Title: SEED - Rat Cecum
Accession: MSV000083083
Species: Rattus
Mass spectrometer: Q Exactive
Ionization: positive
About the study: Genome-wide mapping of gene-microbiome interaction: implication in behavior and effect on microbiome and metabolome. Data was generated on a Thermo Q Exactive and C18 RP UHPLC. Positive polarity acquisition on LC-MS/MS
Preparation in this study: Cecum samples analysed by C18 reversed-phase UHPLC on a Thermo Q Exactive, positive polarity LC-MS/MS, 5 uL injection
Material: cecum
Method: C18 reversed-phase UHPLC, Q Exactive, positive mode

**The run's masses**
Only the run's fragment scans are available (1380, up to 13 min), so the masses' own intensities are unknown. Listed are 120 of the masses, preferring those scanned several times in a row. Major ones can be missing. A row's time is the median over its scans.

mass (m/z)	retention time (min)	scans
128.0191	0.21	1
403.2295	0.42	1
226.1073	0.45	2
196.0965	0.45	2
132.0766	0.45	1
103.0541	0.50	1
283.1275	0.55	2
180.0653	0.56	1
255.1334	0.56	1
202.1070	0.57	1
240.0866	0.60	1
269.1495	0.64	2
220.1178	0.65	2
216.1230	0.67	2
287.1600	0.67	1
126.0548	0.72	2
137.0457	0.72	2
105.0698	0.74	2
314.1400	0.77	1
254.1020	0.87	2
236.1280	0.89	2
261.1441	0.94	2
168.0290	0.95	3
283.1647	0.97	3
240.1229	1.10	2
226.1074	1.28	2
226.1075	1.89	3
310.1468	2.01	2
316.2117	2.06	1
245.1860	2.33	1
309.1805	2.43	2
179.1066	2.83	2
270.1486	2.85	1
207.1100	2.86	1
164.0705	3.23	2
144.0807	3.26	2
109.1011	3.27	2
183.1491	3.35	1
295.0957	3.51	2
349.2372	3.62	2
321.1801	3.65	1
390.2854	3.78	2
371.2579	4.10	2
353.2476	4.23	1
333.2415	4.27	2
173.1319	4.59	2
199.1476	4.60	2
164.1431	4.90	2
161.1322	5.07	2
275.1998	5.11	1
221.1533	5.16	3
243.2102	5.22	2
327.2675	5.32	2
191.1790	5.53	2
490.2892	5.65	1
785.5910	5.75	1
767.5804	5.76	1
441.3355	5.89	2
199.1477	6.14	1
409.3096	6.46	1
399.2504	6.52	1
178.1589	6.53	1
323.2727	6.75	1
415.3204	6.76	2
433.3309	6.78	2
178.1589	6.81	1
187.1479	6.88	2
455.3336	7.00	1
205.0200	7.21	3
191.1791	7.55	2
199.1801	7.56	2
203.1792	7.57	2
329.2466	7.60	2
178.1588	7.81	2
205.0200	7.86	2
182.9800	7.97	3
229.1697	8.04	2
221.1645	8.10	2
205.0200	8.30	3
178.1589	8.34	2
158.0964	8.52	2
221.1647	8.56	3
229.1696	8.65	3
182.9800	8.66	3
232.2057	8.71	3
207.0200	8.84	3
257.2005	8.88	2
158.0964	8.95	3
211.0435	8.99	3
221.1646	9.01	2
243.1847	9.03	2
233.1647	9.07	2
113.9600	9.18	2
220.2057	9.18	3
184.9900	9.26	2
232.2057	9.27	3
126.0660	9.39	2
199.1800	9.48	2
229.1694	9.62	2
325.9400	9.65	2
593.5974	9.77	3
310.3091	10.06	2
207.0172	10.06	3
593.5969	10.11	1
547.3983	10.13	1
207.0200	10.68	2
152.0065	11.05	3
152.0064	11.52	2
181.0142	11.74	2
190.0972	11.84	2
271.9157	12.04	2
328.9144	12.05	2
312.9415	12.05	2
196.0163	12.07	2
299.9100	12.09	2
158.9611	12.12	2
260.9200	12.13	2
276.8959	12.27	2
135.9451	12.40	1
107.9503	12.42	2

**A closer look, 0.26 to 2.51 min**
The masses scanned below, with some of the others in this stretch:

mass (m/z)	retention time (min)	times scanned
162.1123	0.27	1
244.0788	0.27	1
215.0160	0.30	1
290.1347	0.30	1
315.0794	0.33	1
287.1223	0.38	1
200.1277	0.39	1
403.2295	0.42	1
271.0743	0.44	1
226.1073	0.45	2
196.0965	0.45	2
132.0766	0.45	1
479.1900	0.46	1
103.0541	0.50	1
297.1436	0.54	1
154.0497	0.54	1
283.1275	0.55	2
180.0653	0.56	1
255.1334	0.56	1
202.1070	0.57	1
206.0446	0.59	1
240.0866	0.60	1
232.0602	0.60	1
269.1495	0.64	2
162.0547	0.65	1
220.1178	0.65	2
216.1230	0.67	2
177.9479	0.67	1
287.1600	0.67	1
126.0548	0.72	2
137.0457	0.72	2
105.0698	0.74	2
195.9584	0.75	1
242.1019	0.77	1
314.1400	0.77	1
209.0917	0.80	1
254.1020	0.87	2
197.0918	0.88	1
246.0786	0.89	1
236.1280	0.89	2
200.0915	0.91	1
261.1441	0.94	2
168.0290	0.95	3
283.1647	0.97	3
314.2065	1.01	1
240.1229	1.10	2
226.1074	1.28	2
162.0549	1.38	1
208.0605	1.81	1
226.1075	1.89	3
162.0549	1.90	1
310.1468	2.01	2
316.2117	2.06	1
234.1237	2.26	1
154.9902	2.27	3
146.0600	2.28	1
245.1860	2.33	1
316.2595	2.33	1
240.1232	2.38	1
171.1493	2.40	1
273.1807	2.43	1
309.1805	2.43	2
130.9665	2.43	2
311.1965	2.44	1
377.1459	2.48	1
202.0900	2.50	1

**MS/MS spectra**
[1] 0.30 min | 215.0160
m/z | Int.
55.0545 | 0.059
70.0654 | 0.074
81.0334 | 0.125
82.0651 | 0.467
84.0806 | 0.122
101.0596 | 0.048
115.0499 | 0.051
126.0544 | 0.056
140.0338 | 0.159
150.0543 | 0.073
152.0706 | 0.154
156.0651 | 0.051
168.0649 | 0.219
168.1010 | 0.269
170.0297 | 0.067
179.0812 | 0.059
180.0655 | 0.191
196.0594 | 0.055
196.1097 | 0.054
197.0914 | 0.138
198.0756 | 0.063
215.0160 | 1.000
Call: Unassigned.

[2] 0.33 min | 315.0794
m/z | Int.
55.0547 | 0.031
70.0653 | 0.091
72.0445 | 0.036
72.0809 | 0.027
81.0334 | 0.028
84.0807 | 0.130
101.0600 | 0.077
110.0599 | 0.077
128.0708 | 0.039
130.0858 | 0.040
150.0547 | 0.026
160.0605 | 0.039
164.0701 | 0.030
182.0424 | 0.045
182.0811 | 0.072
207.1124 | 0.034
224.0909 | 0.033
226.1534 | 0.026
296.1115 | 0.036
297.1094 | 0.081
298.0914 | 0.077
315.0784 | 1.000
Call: Low-mass fragments fit 160.0605 C6H10NO4+, 130.0858 C6H12NO2+, 128.0708 C6H10NO2+, 110.0599 C6H8NO+, 101.0600 C5H9O2+, 84.0807 C5H10N+, 81.0334 C5H5O+, 72.0809 C4H10N+, 72.0445 C3H6NO+, 70.0653 C4H8N+, 55.0547 C4H7+.

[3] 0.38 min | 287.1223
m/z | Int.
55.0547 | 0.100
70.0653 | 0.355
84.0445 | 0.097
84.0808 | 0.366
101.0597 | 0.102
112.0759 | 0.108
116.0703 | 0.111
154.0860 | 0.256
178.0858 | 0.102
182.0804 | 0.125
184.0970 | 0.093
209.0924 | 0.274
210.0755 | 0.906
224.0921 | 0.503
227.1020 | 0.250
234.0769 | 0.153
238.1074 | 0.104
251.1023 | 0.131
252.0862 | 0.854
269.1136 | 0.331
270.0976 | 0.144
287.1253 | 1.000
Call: Losses from the precursor: H2O + NH3 to 252.0862, 2 H2O to 251.1023, C2H4O2 to 227.1020, C8H13NO5 to 84.0445. Candidate ion formulas, none certain: C12H19N2O6+ 0.89. Top candidate: [M+H]+ of C12H18N2O6. Under C12H19N2O6+: peaks explained: 270.0976 C12H16NO6+, 269.1136 C12H17N2O5+, 252.0862 C12H14NO5+, 251.1023 C12H15N2O4+, 227.1020 C10H15N2O4+, 224.0921 C11H14NO4+, 210.0755 C10H12NO4+, 209.0924 C10H13N2O3+, 184.0970 C9H14NO3+, 182.0804 C9H12NO3+, 178.0858 C10H12NO2+, 154.0860 C8H12NO2+, 116.0703 C5H10NO2+, 112.0759 C6H10NO+, 101.0597 C5H9O2+, 84.0808 C5H10N+, 84.0445 C4H6NO+, 70.0653 C4H8N+, 55.0547 C4H7+.

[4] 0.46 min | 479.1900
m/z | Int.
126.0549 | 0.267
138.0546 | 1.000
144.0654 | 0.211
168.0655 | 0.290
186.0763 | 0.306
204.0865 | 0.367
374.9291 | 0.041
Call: Low-mass fragments fit 168.0655 C8H10NO3+, 144.0654 C6H10NO3+, 138.0546 C7H8NO2+, 126.0549 C6H8NO2+.

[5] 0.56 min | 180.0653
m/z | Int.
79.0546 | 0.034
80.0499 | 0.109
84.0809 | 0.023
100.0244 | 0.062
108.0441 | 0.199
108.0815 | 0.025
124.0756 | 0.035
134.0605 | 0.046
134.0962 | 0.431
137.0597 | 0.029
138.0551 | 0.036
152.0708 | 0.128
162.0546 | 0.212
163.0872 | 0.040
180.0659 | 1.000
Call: Ion formula C9H10NO3+; adduct and structure open. May be an in-source fragment. Estimated probability 1.00.
Peak assignments:
  79.0546 = C6H7+
  80.0499 = C5H6N+
  108.0441 = C6H6NO+
  108.0815 = C7H10N+
  124.0756 = C7H10NO+
  134.0605 = C8H8NO+
  137.0597 = C8H9O2+
  138.0551 = C7H8NO2+
  152.0708 = C8H10NO2+
  162.0546 = C9H8NO2+
  180.0659 = precursor

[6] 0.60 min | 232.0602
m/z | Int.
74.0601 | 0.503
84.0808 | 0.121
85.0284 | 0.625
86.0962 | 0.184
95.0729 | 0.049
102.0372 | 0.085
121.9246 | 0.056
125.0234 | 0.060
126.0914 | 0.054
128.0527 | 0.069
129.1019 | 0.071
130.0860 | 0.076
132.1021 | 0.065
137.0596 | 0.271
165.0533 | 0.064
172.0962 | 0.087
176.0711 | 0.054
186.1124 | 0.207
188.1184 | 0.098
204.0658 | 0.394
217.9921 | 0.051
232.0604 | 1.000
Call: Tentative composition C12H10NO4+.

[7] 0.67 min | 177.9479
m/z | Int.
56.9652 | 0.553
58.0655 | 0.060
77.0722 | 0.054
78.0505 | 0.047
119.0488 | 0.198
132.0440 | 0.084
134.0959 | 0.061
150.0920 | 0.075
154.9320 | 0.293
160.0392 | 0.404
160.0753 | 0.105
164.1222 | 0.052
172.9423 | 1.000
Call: Likely inorganic or metal-containing ion. Estimated probability 0.80.

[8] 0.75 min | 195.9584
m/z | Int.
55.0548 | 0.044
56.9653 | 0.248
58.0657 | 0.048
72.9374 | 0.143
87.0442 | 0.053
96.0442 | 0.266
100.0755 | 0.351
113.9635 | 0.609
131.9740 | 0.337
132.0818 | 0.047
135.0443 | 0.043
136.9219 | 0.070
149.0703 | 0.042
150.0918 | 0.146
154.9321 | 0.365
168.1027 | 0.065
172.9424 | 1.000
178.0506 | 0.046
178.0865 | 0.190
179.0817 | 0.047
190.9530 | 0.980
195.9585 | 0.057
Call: Likely inorganic or metal-containing ion. Estimated probability 0.80.

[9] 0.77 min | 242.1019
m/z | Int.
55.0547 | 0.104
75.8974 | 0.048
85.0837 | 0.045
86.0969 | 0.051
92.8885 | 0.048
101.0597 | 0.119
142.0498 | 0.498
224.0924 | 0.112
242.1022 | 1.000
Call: Ion C11H16NO5+, likely [M+H]+ of C11H15NO5; structure open. Estimated probability 0.73.
Peak assignments:
  55.0547 = C4H7+
  86.0969 = C5H12N+
  101.0597 = C5H9O2+
  142.0498 = C6H8NO3+
  224.0924 = C11H14NO4+
  242.1022 = precursor

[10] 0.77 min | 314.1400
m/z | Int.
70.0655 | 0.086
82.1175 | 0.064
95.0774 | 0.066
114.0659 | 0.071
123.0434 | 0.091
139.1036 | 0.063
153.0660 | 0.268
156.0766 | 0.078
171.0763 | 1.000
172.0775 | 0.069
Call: Low-mass fragments fit 114.0659 C4H8N3O+, 70.0655 C4H8N+.

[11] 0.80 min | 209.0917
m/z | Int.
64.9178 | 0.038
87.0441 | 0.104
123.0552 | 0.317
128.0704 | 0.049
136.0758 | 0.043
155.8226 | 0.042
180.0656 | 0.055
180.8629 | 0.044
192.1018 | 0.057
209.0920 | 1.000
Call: Ion C10H13N2O3+, likely [M+H]+ of C10H12N2O3; structure open. Estimated probability 0.97.
Structure candidates for C10H12N2O3 [M+H]+, most likely first:
  Allobarbital, C=CCC1(CC=C)C(=O)NC(=O)NC1=O (0.47)
  something else (0.53)
Peak assignments:
  87.0441 = C4H7O2+
  123.0552 = C6H7N2O+
  128.0704 = C6H10NO2+
  136.0758 = C8H10NO+
  180.0656 = C9H10NO3+
  209.0920 = precursor

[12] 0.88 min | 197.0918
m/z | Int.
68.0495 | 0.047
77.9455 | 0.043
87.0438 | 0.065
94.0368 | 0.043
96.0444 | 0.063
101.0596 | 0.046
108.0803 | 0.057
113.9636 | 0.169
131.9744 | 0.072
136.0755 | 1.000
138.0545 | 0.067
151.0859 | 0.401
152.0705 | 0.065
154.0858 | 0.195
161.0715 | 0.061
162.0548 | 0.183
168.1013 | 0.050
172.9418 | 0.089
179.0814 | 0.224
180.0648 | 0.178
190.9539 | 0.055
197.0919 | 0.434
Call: Tentative composition C9H13N2O3+. This spectrum alone may not be enough to confirm it. Estimated probability 0.83.
Structure candidates for C9H12N2O3 [M+H]+, most likely first:
  NC(=O)c1ccn(CCCC(=O)O)c1 (in silico) (0.07)
  NC(=O)c1cccn1CCCC(=O)O (in silico) (0.03)
  something else (0.90)
Peak assignments:
  68.0495 = C4H6N+
  87.0438 = C4H7O2+
  96.0444 = C5H6NO+
  101.0596 = C5H9O2+
  108.0803 = C7H10N+
  136.0755 = C8H10NO+
  138.0545 = C7H8NO2+
  151.0859 = C8H11N2O+
  152.0705 = C8H10NO2+
  154.0858 = C8H12NO2+
  161.0715 = C9H9N2O+
  162.0548 = C9H8NO2+
  179.0814 = C9H11N2O2+
  180.0648 = C9H10NO3+
  197.0919 = precursor

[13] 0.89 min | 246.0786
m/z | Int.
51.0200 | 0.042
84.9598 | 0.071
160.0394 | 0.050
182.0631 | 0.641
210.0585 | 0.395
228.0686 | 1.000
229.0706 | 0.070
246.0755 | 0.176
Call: Ion C10H16NO4S+, likely [M+H]+ of C10H15NO4S; structure open. Estimated probability 0.85.
Structure candidates for C10H15NO4S [M+H]+, most likely first:
  O=C(O)CCCCC1SCC2NC(=O)OC21 (0.17)
  O=C(O)CCCCC(=O)NC1CCSC1=O (in silico) (0.05)
  something else (0.78)
Peak assignments:
  160.0394 = C9H6NO2+
  182.0631 = C9H12NOS+
  210.0585 = C10H12NO2S+
  228.0686 = C10H14NO3S+

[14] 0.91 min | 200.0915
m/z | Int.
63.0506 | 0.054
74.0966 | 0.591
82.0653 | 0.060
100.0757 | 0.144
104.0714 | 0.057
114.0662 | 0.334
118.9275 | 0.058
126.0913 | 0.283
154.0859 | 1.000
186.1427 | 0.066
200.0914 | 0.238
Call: Ion formula C9H14NO4+; adduct and structure open. Estimated probability 1.00.
Structure candidates for C9H13NO4 [M+H]+, most likely first:
  1-(2-oxopropanoyl)piperidine-2-carboxylic acid, CC(=O)C(=O)N1CCCCC1C(=O)O (0.23)
  1-(2-oxobutanoyl)pyrrolidine-2-carboxylic acid, CCC(=O)C(=O)N1CCCC1C(=O)O (0.06)
  something else (0.71)
Peak assignments:
  82.0653 = C5H8N+
  100.0757 = C5H10NO+
  104.0714 = C4H10NO2+
  126.0913 = C7H12NO+
  154.0859 = C8H12NO2+
  200.0914 = precursor

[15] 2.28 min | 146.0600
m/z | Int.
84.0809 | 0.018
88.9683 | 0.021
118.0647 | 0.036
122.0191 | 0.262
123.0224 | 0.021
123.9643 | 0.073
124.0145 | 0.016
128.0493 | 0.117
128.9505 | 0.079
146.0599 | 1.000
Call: Ion formula C9H8NO+; adduct and structure open.

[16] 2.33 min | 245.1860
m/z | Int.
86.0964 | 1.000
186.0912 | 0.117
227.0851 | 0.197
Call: Ion C12H25N2O3+, likely [M+H]+ of C12H24N2O3; structure open. Estimated probability 0.99.
Peak assignments:
  86.0964 = C5H12N+

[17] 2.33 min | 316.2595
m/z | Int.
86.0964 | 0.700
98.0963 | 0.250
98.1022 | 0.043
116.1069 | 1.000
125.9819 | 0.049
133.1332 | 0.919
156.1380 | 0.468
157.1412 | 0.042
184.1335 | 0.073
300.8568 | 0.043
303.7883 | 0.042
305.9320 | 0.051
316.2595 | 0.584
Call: Low-mass fragments fit 156.1380 C9H18NO+, 133.1332 C6H17N2O+, 116.1069 C6H14NO+, 98.0963 C6H12N+, 86.0964 C5H12N+. Candidate ion formulas, none certain: C16H34N3O3+ 0.21.

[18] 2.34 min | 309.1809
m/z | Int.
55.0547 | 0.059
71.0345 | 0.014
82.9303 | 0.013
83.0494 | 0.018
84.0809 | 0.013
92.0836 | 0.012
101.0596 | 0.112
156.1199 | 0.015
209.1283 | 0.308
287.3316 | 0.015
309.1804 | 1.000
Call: Tentative composition C16H25N2O4+. Estimated probability 0.58.
Peak assignments:
  55.0547 = C4H7+
  83.0494 = C5H7O+
  84.0809 = C5H10N+
  101.0596 = C5H9O2+
  209.1283 = C11H17N2O2+
  309.1804 = precursor

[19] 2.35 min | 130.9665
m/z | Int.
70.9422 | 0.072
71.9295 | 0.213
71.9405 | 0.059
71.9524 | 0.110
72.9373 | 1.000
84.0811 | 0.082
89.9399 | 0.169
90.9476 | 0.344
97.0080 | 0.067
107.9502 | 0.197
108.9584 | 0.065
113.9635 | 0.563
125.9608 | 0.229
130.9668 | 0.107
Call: Likely inorganic or metal-containing ion. Estimated probability 0.80.

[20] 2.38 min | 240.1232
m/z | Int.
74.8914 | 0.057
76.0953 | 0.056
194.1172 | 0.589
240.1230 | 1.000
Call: Ion C12H18NO4+, likely [M+H]+ of C12H17NO4; structure open. Estimated probability 0.91. Likely class: Carboxylic acids and derivatives. This scan alone may not settle the call.
Peak assignments:
  194.1172 = C11H16NO2+
  240.1230 = precursor

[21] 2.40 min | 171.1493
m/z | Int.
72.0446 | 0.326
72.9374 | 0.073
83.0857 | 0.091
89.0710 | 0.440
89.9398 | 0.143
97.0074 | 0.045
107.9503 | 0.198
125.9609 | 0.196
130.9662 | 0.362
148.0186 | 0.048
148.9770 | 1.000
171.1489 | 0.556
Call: Tentative composition C9H19N2O+. Some main peaks are unassigned, so the spectrum may be mixed.

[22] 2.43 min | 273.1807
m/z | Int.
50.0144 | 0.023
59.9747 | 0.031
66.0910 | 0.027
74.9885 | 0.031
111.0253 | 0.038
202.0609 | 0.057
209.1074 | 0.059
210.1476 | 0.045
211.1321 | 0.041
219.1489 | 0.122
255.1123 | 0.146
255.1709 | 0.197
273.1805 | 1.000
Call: Tentative composition C13H25N2O4+.

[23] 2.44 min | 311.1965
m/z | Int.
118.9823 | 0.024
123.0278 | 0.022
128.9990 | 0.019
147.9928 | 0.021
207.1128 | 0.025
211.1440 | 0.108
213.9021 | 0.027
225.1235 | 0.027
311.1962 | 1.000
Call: Tentative composition C16H27N2O4+. This scan alone may not settle the call. Estimated probability 0.70.
Peak assignments:
  207.1128 = C11H15N2O2+
  211.1440 = C11H19N2O2+
  225.1235 = C11H17N2O3+
  311.1962 = precursor

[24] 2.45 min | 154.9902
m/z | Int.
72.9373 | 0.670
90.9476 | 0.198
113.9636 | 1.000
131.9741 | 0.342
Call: Likely inorganic or metal-containing ion. Estimated probability 0.80.

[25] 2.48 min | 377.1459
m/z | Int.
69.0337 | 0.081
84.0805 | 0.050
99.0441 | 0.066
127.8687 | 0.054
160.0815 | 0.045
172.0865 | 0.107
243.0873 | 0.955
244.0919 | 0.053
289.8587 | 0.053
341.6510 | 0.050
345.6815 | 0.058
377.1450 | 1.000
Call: [M+H]+ of C17H20N4O6, probably Riboflavin, Cc1cc2nc3c(=O)[nH]c(=O)nc-3n(CC(O)C(O)C(O)CO)c2cc1C. Estimated probability 0.88.
Structure candidates for C17H20N4O6 [M+H]+, most likely first:
  Riboflavin, Cc1cc2nc3c(=O)[nH]c(=O)nc-3n(CC(O)C(O)C(O)CO)c2cc1C (0.88)
  something else (0.12)
Peak assignments:
  69.0337 = C4H5O+
  84.0805 = C5H10N+
  99.0441 = C5H7O2+
  172.0865 = C10H10N3+
  243.0873 = C12H11N4O2+ (*n1c2nc(=O)[nH]c(=O)c-2nc2cc(C)c(C)cc21)
  377.1450 = precursor

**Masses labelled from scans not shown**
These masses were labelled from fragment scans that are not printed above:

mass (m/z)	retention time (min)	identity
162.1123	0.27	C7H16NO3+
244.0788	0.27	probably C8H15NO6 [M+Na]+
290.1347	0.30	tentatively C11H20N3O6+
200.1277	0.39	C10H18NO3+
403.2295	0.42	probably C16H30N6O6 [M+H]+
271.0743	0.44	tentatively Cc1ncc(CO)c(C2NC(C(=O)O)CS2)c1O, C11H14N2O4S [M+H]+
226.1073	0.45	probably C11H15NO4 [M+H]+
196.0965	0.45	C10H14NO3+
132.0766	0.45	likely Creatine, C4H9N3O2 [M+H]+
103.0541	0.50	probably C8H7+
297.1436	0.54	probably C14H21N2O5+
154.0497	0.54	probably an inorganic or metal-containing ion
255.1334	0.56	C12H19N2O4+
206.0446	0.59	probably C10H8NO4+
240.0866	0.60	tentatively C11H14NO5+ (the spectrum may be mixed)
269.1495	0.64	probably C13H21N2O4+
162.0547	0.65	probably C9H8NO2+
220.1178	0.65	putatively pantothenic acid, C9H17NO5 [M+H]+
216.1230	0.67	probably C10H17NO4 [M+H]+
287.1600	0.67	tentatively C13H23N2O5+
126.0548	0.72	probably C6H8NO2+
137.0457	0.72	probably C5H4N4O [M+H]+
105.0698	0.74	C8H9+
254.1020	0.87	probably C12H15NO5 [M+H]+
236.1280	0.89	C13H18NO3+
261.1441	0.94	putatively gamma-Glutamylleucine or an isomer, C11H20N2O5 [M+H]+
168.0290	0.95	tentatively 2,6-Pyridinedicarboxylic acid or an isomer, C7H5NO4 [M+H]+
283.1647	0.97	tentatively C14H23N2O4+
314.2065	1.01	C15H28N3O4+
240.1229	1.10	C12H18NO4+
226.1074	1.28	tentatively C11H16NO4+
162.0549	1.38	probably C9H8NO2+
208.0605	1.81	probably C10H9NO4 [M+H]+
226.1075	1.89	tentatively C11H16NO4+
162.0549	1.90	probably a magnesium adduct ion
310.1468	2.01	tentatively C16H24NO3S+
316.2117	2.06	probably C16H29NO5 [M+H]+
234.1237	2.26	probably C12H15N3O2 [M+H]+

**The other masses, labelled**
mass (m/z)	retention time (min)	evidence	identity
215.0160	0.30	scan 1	unlabelled
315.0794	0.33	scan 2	unlabelled
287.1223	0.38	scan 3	unlabelled
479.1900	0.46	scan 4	unlabelled
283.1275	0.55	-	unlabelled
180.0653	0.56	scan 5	C9H10NO3+
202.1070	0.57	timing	probably [M+H-H2O]+ of the molecule that gives 220.1178 (putatively pantothenic acid)
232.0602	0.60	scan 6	tentatively C12H10NO4+
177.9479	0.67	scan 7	probably an inorganic or metal-containing ion
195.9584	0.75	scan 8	probably an inorganic or metal-containing ion
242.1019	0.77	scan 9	probably C11H15NO5 [M+H]+
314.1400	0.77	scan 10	unlabelled
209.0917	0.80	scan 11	probably C10H12N2O3 [M+H]+
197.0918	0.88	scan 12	tentatively C9H13N2O3+
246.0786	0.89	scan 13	probably C10H15NO4S [M+H]+
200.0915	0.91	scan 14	C9H14NO4+
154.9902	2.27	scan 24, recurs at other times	probably an inorganic or metal-containing ion (perhaps background, or a peak's tail)
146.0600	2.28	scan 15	probably C9H8NO+
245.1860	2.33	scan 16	probably C12H24N2O3 [M+H]+
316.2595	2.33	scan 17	unlabelled
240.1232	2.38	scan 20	probably C12H17NO4 [M+H]+
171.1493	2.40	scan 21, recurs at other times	tentatively C9H19N2O+ (the spectrum may be mixed) (perhaps background, or a peak's tail)
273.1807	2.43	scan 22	tentatively C13H25N2O4+
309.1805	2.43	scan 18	tentatively C16H25N2O4+
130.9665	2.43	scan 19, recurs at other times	probably an inorganic or metal-containing ion (perhaps background, or a peak's tail)
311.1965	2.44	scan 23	tentatively C16H27N2O4+
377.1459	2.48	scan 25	likely Riboflavin, C17H20N4O6 [M+H]+
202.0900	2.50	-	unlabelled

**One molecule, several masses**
- At 0.65 min, 2 masses probably come from one molecule, putatively pantothenic acid (C9H17NO5): 220.1178 [M+H]+ and 202.1070 [M+H-H2O]+.